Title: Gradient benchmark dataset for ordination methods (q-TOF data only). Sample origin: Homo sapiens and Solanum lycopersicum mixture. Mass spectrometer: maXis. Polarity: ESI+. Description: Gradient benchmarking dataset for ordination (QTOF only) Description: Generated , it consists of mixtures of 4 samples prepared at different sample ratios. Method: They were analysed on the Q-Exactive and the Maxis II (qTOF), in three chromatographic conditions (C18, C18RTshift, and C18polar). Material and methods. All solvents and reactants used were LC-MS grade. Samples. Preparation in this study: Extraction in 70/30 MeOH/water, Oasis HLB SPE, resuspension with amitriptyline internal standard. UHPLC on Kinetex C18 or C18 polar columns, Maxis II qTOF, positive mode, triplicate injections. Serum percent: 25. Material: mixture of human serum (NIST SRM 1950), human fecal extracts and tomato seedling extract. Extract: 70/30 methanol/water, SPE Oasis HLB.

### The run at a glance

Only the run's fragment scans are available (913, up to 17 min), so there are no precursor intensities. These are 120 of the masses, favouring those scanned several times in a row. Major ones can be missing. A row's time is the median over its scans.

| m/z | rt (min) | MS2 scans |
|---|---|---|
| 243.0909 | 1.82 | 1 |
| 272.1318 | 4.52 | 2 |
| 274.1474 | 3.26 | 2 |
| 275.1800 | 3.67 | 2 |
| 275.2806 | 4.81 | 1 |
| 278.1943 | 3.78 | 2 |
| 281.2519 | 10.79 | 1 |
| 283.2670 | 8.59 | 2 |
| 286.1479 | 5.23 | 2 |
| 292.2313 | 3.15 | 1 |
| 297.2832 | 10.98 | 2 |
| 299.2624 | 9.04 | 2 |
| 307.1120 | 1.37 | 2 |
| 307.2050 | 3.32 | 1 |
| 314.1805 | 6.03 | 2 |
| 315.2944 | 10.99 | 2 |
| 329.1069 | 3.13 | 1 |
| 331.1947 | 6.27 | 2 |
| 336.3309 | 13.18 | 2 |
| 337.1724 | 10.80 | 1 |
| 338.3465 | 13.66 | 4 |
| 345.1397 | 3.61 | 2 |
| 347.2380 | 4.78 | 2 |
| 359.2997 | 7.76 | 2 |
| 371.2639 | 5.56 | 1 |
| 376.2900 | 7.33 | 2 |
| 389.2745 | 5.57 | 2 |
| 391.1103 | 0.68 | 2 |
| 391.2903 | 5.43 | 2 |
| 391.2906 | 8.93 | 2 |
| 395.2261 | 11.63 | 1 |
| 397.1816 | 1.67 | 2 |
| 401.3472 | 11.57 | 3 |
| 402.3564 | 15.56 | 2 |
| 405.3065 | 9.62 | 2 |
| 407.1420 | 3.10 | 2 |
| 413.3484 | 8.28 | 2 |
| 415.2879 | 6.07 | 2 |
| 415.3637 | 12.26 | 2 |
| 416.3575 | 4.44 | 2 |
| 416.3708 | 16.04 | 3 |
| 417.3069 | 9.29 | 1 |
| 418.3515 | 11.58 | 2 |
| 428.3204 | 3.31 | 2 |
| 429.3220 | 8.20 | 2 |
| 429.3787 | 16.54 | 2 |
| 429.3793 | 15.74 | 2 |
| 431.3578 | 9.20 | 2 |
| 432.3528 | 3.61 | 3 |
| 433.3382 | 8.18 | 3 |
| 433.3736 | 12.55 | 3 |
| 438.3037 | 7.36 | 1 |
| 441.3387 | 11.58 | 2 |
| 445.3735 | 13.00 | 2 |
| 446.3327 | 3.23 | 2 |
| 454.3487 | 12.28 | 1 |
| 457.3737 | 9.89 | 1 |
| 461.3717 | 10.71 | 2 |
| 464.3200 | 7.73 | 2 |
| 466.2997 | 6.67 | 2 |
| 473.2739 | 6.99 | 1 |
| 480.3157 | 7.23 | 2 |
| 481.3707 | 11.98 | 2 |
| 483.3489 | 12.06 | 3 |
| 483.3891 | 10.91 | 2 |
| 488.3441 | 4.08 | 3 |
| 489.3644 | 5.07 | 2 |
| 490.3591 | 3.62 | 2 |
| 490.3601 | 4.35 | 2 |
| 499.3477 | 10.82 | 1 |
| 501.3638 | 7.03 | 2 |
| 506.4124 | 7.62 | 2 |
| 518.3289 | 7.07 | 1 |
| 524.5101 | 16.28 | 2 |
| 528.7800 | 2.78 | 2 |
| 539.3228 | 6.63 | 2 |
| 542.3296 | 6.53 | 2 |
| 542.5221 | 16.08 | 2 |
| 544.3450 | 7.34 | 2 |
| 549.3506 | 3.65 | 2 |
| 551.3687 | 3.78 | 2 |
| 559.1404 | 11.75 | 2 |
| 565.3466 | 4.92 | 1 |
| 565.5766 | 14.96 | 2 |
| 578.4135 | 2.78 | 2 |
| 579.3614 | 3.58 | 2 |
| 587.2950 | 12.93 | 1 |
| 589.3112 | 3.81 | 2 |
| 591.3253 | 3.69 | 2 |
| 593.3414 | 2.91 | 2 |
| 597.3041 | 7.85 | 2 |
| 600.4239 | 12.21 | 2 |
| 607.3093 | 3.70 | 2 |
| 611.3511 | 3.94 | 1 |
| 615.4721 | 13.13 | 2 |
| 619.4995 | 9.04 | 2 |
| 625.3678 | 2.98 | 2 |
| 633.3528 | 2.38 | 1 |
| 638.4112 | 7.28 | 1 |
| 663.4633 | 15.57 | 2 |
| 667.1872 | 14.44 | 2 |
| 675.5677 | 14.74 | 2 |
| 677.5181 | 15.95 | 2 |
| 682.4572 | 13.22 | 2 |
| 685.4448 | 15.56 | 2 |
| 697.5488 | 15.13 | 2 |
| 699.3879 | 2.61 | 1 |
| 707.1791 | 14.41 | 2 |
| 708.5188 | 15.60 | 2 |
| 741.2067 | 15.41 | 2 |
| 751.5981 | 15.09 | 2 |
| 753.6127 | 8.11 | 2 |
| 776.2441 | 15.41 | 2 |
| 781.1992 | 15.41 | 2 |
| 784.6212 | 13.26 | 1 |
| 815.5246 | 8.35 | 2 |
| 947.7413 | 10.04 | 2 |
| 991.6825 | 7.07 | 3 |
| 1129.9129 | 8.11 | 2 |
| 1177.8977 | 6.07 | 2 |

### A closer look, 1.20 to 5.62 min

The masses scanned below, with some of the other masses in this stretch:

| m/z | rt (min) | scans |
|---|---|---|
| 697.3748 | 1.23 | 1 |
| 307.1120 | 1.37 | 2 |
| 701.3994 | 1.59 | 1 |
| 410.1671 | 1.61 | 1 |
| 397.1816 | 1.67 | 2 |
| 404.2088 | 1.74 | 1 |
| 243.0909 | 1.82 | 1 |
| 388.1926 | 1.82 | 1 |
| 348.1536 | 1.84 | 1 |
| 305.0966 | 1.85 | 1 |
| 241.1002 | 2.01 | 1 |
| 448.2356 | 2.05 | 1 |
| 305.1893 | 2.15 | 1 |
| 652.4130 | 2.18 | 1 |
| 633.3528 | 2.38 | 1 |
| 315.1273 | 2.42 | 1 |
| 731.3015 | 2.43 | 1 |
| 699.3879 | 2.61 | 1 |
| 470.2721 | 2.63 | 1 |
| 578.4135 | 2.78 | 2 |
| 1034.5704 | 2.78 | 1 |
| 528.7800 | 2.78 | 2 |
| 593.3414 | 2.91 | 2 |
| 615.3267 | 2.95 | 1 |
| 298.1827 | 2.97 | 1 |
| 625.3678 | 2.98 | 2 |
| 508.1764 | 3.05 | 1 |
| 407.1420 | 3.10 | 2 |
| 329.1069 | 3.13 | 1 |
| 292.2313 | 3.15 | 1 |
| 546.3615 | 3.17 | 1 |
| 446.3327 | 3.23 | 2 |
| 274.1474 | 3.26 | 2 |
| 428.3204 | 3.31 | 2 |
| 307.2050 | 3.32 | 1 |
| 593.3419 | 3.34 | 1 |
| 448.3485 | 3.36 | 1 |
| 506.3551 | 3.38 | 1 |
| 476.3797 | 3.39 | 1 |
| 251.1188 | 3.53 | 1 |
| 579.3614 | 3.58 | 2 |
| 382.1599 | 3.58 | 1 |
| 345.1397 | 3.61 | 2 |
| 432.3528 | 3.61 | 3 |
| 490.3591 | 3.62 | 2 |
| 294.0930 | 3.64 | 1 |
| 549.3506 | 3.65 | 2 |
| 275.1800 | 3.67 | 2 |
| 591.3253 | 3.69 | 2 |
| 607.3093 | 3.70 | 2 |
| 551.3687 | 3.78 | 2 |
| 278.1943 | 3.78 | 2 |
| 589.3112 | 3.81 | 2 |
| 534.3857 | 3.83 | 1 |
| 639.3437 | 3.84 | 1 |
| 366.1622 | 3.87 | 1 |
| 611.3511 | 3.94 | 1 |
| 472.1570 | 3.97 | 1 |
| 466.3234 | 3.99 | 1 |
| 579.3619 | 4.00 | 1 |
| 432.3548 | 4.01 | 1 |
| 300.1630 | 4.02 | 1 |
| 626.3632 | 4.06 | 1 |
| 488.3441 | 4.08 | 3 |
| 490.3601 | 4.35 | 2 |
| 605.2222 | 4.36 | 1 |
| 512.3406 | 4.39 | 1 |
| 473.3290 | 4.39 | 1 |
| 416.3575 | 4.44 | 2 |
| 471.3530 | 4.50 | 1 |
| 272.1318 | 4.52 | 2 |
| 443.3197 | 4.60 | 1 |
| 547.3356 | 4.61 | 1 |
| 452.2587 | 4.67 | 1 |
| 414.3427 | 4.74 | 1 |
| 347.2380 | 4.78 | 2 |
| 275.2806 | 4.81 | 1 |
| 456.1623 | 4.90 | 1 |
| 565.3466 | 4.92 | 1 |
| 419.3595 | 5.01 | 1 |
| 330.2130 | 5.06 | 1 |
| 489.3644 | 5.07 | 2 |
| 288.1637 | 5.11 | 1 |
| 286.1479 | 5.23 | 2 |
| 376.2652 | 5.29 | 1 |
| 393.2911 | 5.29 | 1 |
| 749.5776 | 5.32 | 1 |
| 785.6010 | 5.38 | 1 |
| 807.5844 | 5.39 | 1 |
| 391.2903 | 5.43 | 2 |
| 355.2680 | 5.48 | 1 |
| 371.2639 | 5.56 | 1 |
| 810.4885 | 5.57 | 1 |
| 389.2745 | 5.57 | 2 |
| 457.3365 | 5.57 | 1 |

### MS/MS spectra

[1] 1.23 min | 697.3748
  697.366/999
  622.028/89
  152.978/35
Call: Ion formula probably C37H51N4O9+. The selected precursor is its M+2 isotope peak.

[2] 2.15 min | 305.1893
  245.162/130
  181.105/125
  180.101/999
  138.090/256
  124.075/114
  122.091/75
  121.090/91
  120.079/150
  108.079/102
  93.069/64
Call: Ion formula probably C17H25N2O3+. A better scan would help confirm this.

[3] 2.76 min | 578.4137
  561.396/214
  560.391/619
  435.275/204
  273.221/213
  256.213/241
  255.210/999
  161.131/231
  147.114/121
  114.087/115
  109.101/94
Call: [M+H]+ of C33H55NO7; a weak lead is CC1CCC2(NC1)OC1CC3C4CCC5CC(OC6OC(CO)C(O)C(O)C6O)CCC5(C)C4CCC3(C)C1C2C or something close to it. Likely class: Steroids and steroid derivatives.

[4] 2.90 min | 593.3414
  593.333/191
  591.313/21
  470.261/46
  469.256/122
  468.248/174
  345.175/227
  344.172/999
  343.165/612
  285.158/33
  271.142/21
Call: Ion C33H45N4O6+, likely [M+H]+ of C33H44N4O6; structure open. Likely class: Tetrapyrroles and derivatives.
Chance of each structure for C33H44N4O6 [M+H]+:
  16% CCC1=C(C)C(Cc2[nH]c(C=C3N=C(CC4NC(=O)C(C)C4CC)C(C)=C3CCC(=O)O)c(CCC(=O)O)c2C)NC1=O (in silico)
  84% something else

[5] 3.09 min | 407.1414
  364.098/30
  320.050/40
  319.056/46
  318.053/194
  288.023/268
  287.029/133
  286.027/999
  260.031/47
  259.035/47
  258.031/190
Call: Best structure, with high confidence: Amlodipine metabolite M9, CCOC(=O)c1c(COCCN)nc(C)c(C(=O)OC)c1-c1ccccc1Cl (C20H23ClN2O5, [M+H]+). Some main peaks are unassigned, so the spectrum may be mixed.

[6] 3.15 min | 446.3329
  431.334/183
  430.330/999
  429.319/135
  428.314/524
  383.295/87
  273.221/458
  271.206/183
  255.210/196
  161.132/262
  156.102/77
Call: Assigned product ions: 428.314 C27H42NO3+, 273.221 C19H29O+, 255.210 C19H27+, 161.132 C12H17+. Composition C27H44NO4+; not identified further. Likely class: Steroids and steroid derivatives.

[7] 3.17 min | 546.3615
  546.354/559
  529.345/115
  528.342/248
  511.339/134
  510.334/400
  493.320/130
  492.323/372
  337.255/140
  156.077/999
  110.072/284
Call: Likely His-CA, CC(CCC(=O)NC(Cc1cnc[nH]1)C(=O)O)C1CCC2C3C(O)CC4CC(O)CCC4(C)C3CC(O)C12C or a close isomer (C30H47N3O6, [M+H]+). Likely class: Steroids and steroid derivatives.
Chance of each structure for C30H47N3O6 [M+H]+:
  26% His-CA, CC(CCC(=O)NC(Cc1cnc[nH]1)C(=O)O)C1CCC2C3C(O)CC4CC(O)CCC4(C)C3CC(O)C12C
  6% CC(CCC(=O)c1ncc(CC(N)C(=O)O)[nH]1)C1CCC2C3C(O)CC4CC(O)CCC4(C)C3CC(O)C12C
  68% something else

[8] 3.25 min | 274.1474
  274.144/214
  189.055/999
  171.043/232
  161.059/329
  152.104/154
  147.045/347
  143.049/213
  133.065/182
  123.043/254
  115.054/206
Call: Ion C16H20NO3+, likely [M+H]+ of C16H19NO3; structure open.

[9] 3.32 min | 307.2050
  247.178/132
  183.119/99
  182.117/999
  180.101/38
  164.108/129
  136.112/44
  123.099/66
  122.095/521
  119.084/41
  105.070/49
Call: Ion formula probably C17H27N2O3+.

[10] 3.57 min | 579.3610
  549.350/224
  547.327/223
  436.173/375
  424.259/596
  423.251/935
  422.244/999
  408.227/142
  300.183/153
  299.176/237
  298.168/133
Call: Ion formula probably C33H47N4O5+.

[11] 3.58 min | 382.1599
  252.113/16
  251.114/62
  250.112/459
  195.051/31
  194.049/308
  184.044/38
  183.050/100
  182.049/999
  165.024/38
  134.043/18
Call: Likely CSc1nc(NCC=C(C)C)c2ncn(C3OC(CO)C(O)C3O)c2n1 (C16H23N5O4S, [M+H]+). Likely class: Purine nucleosides.
Chance of each structure for C16H23N5O4S [M+H]+:
  74% CSc1nc(NCC=C(C)C)c2ncn(C3OC(CO)C(O)C3O)c2n1
  26% something else

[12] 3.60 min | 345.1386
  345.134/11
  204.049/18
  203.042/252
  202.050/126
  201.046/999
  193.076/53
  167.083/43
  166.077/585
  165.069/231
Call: Likely De(carboxymethoxy) cetirizine acetic acid, O=C(O)CN1CCN(C(c2ccccc2)c2ccc(Cl)cc2)CC1 (C19H21ClN2O2, [M+H]+). Likely class: Benzene and substituted derivatives.
Chance of each structure for C19H21ClN2O2 [M+H]+:
  78% De(carboxymethoxy) cetirizine acetic acid, O=C(O)CN1CCN(C(c2ccccc2)c2ccc(Cl)cc2)CC1
  22% something else

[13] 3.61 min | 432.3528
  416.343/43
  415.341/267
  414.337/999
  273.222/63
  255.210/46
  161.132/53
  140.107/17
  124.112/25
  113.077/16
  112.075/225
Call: [M+H]+ of C27H45NO3; a weak lead is CC1CNC2C(C)C3C(CC4C5CCC6CC(O)CCC6(C)C5CCC43C)OC2(O)C1 or something close to it. Likely class: Steroids and steroid derivatives.
Chance of each structure for C27H45NO3 [M+H]+:
  24% CC1CNC2C(C)C3C(CC4C5CCC6CC(O)CCC6(C)C5CCC43C)OC2(O)C1
  6% CC1CNC2(CC1O)OC1CC3C4CCC5CC(O)CCC5(C)C4CCC3(C)C1C2C
  3% Peimine, CC1CCC2N(C1)CC1C3CC4C(CC(O)C5CC(O)CCC54C)C3CCC1C2(C)O
  67% something else

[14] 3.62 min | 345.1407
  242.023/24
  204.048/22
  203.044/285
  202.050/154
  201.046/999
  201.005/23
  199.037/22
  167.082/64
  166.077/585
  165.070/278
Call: Fragments: 201.046 C13H10Cl+, 165.070 C13H9+. Likely De(carboxymethoxy) cetirizine acetic acid, O=C(O)CN1CCN(C(c2ccccc2)c2ccc(Cl)cc2)CC1 (C19H21ClN2O2, [M+H]+). Likely class: Benzene and substituted derivatives.
Chance of each structure for C19H21ClN2O2 [M+H]+:
  78% De(carboxymethoxy) cetirizine acetic acid, O=C(O)CN1CCN(C(c2ccccc2)c2ccc(Cl)cc2)CC1
  22% something else

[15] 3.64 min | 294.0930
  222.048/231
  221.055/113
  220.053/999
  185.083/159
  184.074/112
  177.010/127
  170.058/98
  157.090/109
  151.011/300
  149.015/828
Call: Ion formula probably C15H17ClNO3+.

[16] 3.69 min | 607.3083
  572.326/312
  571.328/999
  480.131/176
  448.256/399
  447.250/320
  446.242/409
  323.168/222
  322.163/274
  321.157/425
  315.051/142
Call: Ion formula probably C33H43N4O7+. A better scan would help confirm this.

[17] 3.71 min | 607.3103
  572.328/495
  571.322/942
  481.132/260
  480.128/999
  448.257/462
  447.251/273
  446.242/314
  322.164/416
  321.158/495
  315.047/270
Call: Ion formula probably C33H43N4O7+. A better scan would help confirm this.

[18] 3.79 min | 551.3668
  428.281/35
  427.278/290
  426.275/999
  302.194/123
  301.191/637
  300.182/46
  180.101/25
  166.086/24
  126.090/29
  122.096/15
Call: Ion formula probably C32H47N4O4+.

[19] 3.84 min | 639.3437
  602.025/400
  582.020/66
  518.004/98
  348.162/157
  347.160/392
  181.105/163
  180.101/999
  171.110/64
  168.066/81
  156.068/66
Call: Ion formula probably C34H47N4O8+. A better scan would help confirm this.

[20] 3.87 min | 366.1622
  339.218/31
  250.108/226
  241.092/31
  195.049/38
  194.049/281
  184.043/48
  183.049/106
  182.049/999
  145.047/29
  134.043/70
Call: Fragment formulas: 194.049 C7H8N5S+, 182.049 C6H8N5S+. Ion C16H24N5O3S+, likely [M+H]+ of C16H23N5O3S; structure open. Likely class: Purine nucleosides.
Chance of each structure for C16H23N5O3S [M+H]+:
  19% CSc1nc(NCC=C(C)C)c2ncn(C3CC(O)C(CO)O3)c2n1 (in silico)
  81% something else

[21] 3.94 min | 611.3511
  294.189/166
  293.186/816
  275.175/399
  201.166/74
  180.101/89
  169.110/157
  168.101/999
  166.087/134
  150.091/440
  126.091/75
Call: Peaks explained: 168.101 C9H14NO2+, 150.091 C9H12NO+. Ion C33H47N4O7+, likely [M+H]+ of C33H46N4O7; structure open. Likely class: Tetrapyrroles and derivatives.

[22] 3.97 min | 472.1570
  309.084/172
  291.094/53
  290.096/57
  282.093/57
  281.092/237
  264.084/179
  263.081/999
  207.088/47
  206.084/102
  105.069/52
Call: Assigned product ions: 309.084 C17H13N2O4+, 281.092 C16H13N2O3+, 263.081 C16H11N2O2+. Ion C26H22N3O6+, likely [M+H]+ of C26H21N3O6; structure open.
Chance of each structure for C26H21N3O6 [M+H]+:
  21% O=C(NC(Cc1ccc(O)cc1)C(=O)O)c1cc2c([nH]c3ccccc32)c(-c2ccc(CO)o2)n1 (in silico)
  79% something else

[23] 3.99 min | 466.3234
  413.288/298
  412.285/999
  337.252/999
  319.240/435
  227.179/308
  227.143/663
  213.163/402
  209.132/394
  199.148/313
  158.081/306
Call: [M+H]+ of C26H43NO6; best candidate, uncertain: glycocholic acid, CC(CCC(=O)NCC(=O)O)C1CCC2C3C(O)CC4CC(O)CCC4(C)C3CC(O)C12C. Likely class: Steroids and steroid derivatives.
Chance of each structure for C26H43NO6 [M+H]+:
  52% glycocholic acid, CC(CCC(=O)NCC(=O)O)C1CCC2C3C(O)CC4CC(O)CCC4(C)C3CC(O)C12C
  48% something else

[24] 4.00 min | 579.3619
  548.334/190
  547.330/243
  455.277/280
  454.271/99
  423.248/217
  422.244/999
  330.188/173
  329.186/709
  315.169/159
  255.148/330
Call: Fragment formulas: 547.330 C32H43N4O4+, 455.277 C28H39O5+. Ion C33H47N4O5+, likely [M+H]+ of C33H46N4O5; structure open.

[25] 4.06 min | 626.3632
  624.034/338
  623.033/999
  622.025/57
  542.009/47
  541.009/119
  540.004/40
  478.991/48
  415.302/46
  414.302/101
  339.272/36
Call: Ion C32H52NO11+, likely [M+H]+ of C32H51NO11; structure open. Some main peaks are unassigned, so the spectrum may be mixed.

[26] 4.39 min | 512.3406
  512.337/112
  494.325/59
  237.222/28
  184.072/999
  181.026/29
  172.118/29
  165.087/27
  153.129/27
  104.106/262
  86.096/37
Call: Peaks explained: 494.325 C24H49NO7P+, 184.072 C5H15NO4P+, 104.106 C5H14NO+. A weak lead: LPC 16:0;O, C24H50NO8P, [M+H]+.

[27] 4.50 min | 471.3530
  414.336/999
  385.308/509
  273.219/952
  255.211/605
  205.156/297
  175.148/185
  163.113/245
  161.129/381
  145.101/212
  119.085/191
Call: Ion C30H47O4+, likely [M+H]+ of C30H46O4; structure open. Likely class: Prenol lipids.
Chance of each structure:
  12% Gypsogenin, CC1(C)CCC2(C(=O)O)CCC3(C)C(=CCC4C5(C)CCC(O)C(C)(C=O)C5CCC43C)C2C1 as [M+H]+
  11% Lantic acid, CC1CCC2(C(=O)O)CCC3(C)C(=CCC4C56CCC(O)(OC5)C(C)(C)C6CCC43C)C2C1C as [M+H]+
  8% euscaphic acid, CC1CCC2(C(=O)O)CCC3(C)C(=CCC4C5(C)CC(O)C(O)C(C)(C)C5CCC43C)C2C1(C)O as [M+H-H2O]+
  5% Lantanolic acid, CC1(C)CCC2(C(=O)O)CCC3(C)C(=CCC4C56CCC(O)(OC5)C(C)(C)C6CCC43C)C2C1 as [M+H]+
  64% something else

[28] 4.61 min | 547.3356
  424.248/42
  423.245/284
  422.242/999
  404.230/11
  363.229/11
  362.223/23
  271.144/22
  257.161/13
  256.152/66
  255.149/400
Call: Fragment formulas: 422.242 C25H32N3O3+, 255.149 C16H19N2O+. Ion C32H43N4O4+, likely [M+H]+ of C32H42N4O4; structure open. Likely class: Tetrapyrroles and derivatives.

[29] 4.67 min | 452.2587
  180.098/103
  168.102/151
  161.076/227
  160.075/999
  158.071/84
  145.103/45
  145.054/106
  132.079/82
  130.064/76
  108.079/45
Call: Ion formula probably C26H34N3O4+. A better scan would help confirm this.

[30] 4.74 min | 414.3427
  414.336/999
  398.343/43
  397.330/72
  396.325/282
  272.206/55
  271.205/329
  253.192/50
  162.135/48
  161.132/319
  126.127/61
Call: [M+H]+ of C27H43NO2; best candidate, uncertain: Solasodine, CC1CCC2(NC1)OC1CC3C4CC=C5CC(O)CCC5(C)C4CCC3(C)C1C2C. Likely class: Steroids and steroid derivatives.
Chance of each structure for C27H43NO2 [M+H]+:
  59% Solasodine, CC1CCC2(NC1)OC1CC3C4CC=C5CC(O)CCC5(C)C4CCC3(C)C1C2C
  6% CC1CCC2(NC1)OC1CC3C4CCC5CCC=C(O)C5(C)C4CCC3(C)C1C2C
  35% something else

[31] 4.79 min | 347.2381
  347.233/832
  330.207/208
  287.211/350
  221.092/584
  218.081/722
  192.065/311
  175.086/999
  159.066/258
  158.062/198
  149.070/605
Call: Ion C20H31N2O3+, likely [M+H]+ of C20H30N2O3; structure open.

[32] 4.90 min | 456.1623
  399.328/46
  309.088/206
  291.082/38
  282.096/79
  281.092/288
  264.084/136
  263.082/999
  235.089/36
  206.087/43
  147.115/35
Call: Ion C26H22N3O5+, likely [M+H]+ of C26H21N3O5; structure open.
Chance of each structure for C26H21N3O5 [M+H]+:
  21% O=C(NC(Cc1ccccc1)C(=O)O)c1cc2c([nH]c3ccccc32)c(-c2ccc(CO)o2)n1 (in silico)
  79% something else

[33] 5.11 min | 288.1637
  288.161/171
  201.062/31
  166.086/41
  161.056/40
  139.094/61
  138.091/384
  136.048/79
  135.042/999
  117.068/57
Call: [M+H]+ of C17H21NO3; best candidate, uncertain: Piperanine, O=C(C=CCCc1ccc2c(c1)OCO2)N1CCCCC1. Likely class: Benzodioxoles.
Chance of each structure for C17H21NO3 [M+H]+:
  69% Piperanine, O=C(C=CCCc1ccc2c(c1)OCO2)N1CCCCC1
  31% something else

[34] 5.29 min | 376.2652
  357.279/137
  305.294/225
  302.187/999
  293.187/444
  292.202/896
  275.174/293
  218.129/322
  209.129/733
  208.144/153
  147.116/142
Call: [M+H]+ of C21H33N3O3; a weak lead is CC(C)(C)C(=O)Nc1cc(NC(=O)C(C)(C)C)cc(NC(=O)C(C)(C)C)c1 or something close to it. Likely class: Benzene and substituted derivatives.
Chance of each structure for C21H33N3O3 [M+H]+:
  39% CC(C)(C)C(=O)Nc1cc(NC(=O)C(C)(C)C)cc(NC(=O)C(C)(C)C)c1
  61% something else

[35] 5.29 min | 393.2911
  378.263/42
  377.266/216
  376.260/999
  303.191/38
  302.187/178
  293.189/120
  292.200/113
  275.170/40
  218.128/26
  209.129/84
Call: Elutes with scan 34, and together they fit one molecule, C21H33N3O3, as [M+H]+ there and [M+NH4]+ here. [M+NH4]+ of C21H33N3O3; a weak lead is CC(C)(C)C(=O)Nc1cc(NC(=O)C(C)(C)C)cc(NC(=O)C(C)(C)C)c1 or something close to it. Likely class: Benzene and substituted derivatives.
Chance of each structure for C21H33N3O3 [M+NH4]+:
  39% CC(C)(C)C(=O)Nc1cc(NC(=O)C(C)(C)C)cc(NC(=O)C(C)(C)C)c1
  5% N-[3,5-bis(2-methylbutanoylamino)phenyl]-2-methylbutanamide, CCC(C)C(=O)Nc1cc(NC(=O)C(C)CC)cc(NC(=O)C(C)CC)c1
  56% something else

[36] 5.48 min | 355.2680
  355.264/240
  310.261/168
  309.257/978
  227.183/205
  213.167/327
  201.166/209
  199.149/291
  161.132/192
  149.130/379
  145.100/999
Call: [M+H-2H2O]+ of C24H38O4; a weak lead is 12-Ketolithocholic acid, CC(CCC(=O)O)C1CCC2C3CCC4CC(O)CCC4(C)C3CC(=O)C12C or something close to it. Likely class: Steroids and steroid derivatives.
Chance of each structure for C24H38O4 [M+H-2H2O]+:
  39% 12-Ketolithocholic acid, CC(CCC(=O)O)C1CCC2C3CCC4CC(O)CCC4(C)C3CC(=O)C12C
  61% something else

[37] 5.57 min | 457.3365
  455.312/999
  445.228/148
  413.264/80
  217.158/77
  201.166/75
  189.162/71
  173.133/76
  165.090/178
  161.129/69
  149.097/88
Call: Ion formula probably C29H45O4+. A better scan would help confirm this.

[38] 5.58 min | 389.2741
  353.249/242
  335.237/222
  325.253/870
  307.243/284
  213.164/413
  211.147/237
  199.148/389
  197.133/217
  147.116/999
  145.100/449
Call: Fragments: 325.253 C23H33O+, 307.243 C23H31+, 213.164 C16H21+, 199.148 C15H19+, 147.116 C11H15+, 145.100 C11H13+. [M+H]+ of C24H36O4; a weak lead is 3,12-Diketocholanic acid, CC(CCC(=O)O)C1CCC2C3CCC4CC(=O)CCC4(C)C3CC(=O)C12C or something close to it. Likely class: Steroids and steroid derivatives.
Chance of each structure for C24H36O4 [M+H]+:
  41% 3,12-Diketocholanic acid, CC(CCC(=O)O)C1CCC2C3CCC4CC(=O)CCC4(C)C3CC(=O)C12C
  3% 7,12-Dioxo-5beta-cholan-24-oic acid, CC(CCC(=O)O)C1CCC2C3C(=O)CC4CCCCC4(C)C3CC(=O)C12C
  56% something else

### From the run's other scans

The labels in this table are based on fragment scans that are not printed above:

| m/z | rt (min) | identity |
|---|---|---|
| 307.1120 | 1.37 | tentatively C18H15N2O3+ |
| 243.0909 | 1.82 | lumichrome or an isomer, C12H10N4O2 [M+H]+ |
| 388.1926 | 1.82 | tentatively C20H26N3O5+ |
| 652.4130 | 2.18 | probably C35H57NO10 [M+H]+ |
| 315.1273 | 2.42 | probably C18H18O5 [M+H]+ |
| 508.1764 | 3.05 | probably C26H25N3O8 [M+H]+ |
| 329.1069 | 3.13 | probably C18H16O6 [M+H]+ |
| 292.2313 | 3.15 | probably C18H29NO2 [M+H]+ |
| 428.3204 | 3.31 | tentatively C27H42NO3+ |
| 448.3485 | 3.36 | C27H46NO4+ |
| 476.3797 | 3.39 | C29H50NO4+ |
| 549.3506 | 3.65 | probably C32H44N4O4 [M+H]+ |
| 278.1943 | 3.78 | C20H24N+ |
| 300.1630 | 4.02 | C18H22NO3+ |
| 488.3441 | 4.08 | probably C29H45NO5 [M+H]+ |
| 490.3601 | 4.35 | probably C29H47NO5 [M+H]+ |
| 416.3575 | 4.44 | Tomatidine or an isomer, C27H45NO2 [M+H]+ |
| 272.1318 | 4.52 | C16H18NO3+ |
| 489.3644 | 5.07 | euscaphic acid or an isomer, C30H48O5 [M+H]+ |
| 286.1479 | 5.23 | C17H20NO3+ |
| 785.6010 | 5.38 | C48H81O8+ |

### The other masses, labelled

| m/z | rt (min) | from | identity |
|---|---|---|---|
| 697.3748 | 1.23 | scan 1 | perhaps an isotope peak of C37H51N4O9+ |
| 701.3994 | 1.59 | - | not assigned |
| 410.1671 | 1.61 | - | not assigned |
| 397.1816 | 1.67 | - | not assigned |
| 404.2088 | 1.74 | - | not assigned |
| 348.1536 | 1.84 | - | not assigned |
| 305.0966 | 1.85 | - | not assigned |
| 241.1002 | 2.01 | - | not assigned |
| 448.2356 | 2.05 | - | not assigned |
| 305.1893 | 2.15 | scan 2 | tentatively C17H25N2O3+ |
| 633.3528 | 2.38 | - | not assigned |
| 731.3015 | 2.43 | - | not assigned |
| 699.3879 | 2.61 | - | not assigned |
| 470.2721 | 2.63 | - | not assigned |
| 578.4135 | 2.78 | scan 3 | tentatively CC1CCC2(NC1)OC1CC3C4CCC5CC(OC6OC(CO)C(O)C(O)C6O)CCC5(C)C4CCC3(C)C1C2C or an isomer, C33H55NO7 [M+H]+ |
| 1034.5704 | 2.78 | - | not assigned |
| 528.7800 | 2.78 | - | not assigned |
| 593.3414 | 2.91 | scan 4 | probably C33H44N4O6 [M+H]+ |
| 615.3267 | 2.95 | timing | probably [M+Na]+ of the molecule that gives 593.3414 (C33H44N4O6) |
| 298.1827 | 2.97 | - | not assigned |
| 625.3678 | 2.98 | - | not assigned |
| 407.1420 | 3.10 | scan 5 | likely Amlodipine metabolite M9, C20H23ClN2O5 [M+H]+ (the spectrum may be mixed) |
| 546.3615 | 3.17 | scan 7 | likely His-CA or an isomer, C30H47N3O6 [M+H]+ |
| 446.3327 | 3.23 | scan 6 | C27H44NO4+ |
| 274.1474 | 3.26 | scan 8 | probably C16H19NO3 [M+H]+ |
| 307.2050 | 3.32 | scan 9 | tentatively C17H27N2O3+ |
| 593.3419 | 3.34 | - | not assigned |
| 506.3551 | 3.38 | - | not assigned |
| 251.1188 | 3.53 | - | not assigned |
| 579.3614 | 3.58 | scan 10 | tentatively C33H47N4O5+ |
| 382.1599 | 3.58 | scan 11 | likely CSc1nc(NCC=C(C)C)c2ncn(C3OC(CO)C(O)C3O)c2n1, C16H23N5O4S [M+H]+ |
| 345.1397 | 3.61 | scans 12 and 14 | likely De(carboxymethoxy) cetirizine acetic acid, C19H21ClN2O2 [M+H]+ |
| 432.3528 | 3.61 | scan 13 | tentatively CC1CNC2C(C)C3C(CC4C5CCC6CC(O)CCC6(C)C5CCC43C)OC2(O)C1 or an isomer, C27H45NO3 [M+H]+ |
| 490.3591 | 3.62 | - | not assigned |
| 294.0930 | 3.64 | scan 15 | tentatively C15H17ClNO3+ |
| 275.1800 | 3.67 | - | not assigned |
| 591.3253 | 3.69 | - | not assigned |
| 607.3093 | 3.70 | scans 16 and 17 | tentatively C33H43N4O7+ |
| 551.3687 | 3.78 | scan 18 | tentatively C32H47N4O4+ |
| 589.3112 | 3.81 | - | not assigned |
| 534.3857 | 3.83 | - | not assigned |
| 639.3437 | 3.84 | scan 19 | tentatively C34H47N4O8+ |
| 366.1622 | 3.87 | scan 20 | probably C16H23N5O3S [M+H]+ |
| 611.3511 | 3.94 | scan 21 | probably C33H46N4O7 [M+H]+ |
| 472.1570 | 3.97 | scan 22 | probably C26H21N3O6 [M+H]+ |
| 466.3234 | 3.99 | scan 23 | tentatively glycocholic acid, C26H43NO6 [M+H]+ |
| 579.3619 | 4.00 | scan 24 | probably C33H46N4O5 [M+H]+ |
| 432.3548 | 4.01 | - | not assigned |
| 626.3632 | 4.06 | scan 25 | probably C32H51NO11 [M+H]+ (the spectrum may be mixed) |
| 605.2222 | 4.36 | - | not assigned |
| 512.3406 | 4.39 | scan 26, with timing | tentatively LPC 16:0;O, C24H50NO8P [M+H]+, though it may just be [M+Na]+ of the molecule that gives 490.3601 (C29H47NO5) |
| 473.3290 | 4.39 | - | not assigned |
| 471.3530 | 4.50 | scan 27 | probably C30H46O4 [M+H]+ |
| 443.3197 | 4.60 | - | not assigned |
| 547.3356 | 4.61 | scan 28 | probably C32H42N4O4 [M+H]+ |
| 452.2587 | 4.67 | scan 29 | tentatively C26H34N3O4+ |
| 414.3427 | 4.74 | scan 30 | tentatively Solasodine, C27H43NO2 [M+H]+ |
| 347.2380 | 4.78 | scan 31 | probably C20H30N2O3 [M+H]+ |
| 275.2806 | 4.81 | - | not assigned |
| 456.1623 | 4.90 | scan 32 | probably C26H21N3O5 [M+H]+ |
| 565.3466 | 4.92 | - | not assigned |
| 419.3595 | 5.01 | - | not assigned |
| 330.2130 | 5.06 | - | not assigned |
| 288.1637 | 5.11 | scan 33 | tentatively Piperanine, C17H21NO3 [M+H]+ |
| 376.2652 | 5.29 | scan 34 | tentatively CC(C)(C)C(=O)Nc1cc(NC(=O)C(C)(C)C)cc(NC(=O)C(C)(C)C)c1 or an isomer, C21H33N3O3 [M+H]+, usually a lab contaminant |
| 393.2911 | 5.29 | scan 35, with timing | probably [M+NH4]+ of the molecule that gives 376.2652 (C21H33N3O3), usually a lab contaminant |
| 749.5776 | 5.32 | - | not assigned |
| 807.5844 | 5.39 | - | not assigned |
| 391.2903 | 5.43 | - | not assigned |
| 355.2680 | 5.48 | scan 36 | tentatively 12-Ketolithocholic acid or an isomer, C24H38O4 [M+H-2H2O]+ |
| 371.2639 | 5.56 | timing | probably [M+H-H2O]+ of the molecule that gives 389.2745 (tentatively 3,12-Diketocholanic acid or an isomer) |
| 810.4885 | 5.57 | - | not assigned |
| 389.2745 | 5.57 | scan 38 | tentatively 3,12-Diketocholanic acid or an isomer, C24H36O4 [M+H]+ |
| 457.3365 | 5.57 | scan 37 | tentatively C29H45O4+ |

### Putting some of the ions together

- At 2.91 min, 2 masses probably come from one molecule, C33H44N4O6: 593.3414 [M+H]+ and 615.3267 [M+Na]+.
- At 5.29 min, 2 masses probably come from one molecule, tentatively CC(C)(C)C(=O)Nc1cc(NC(=O)C(C)(C)C)cc(NC(=O)C(C)(C)C)c1 or an isomer (C21H33N3O3), usually a lab contaminant: 376.2652 [M+H]+ and 393.2911 [M+NH4]+.
- At 5.57 min, 2 masses probably come from one molecule, tentatively 3,12-Diketocholanic acid or an isomer (C24H36O4): 389.2745 [M+H]+ and 371.2639 [M+H-H2O]+.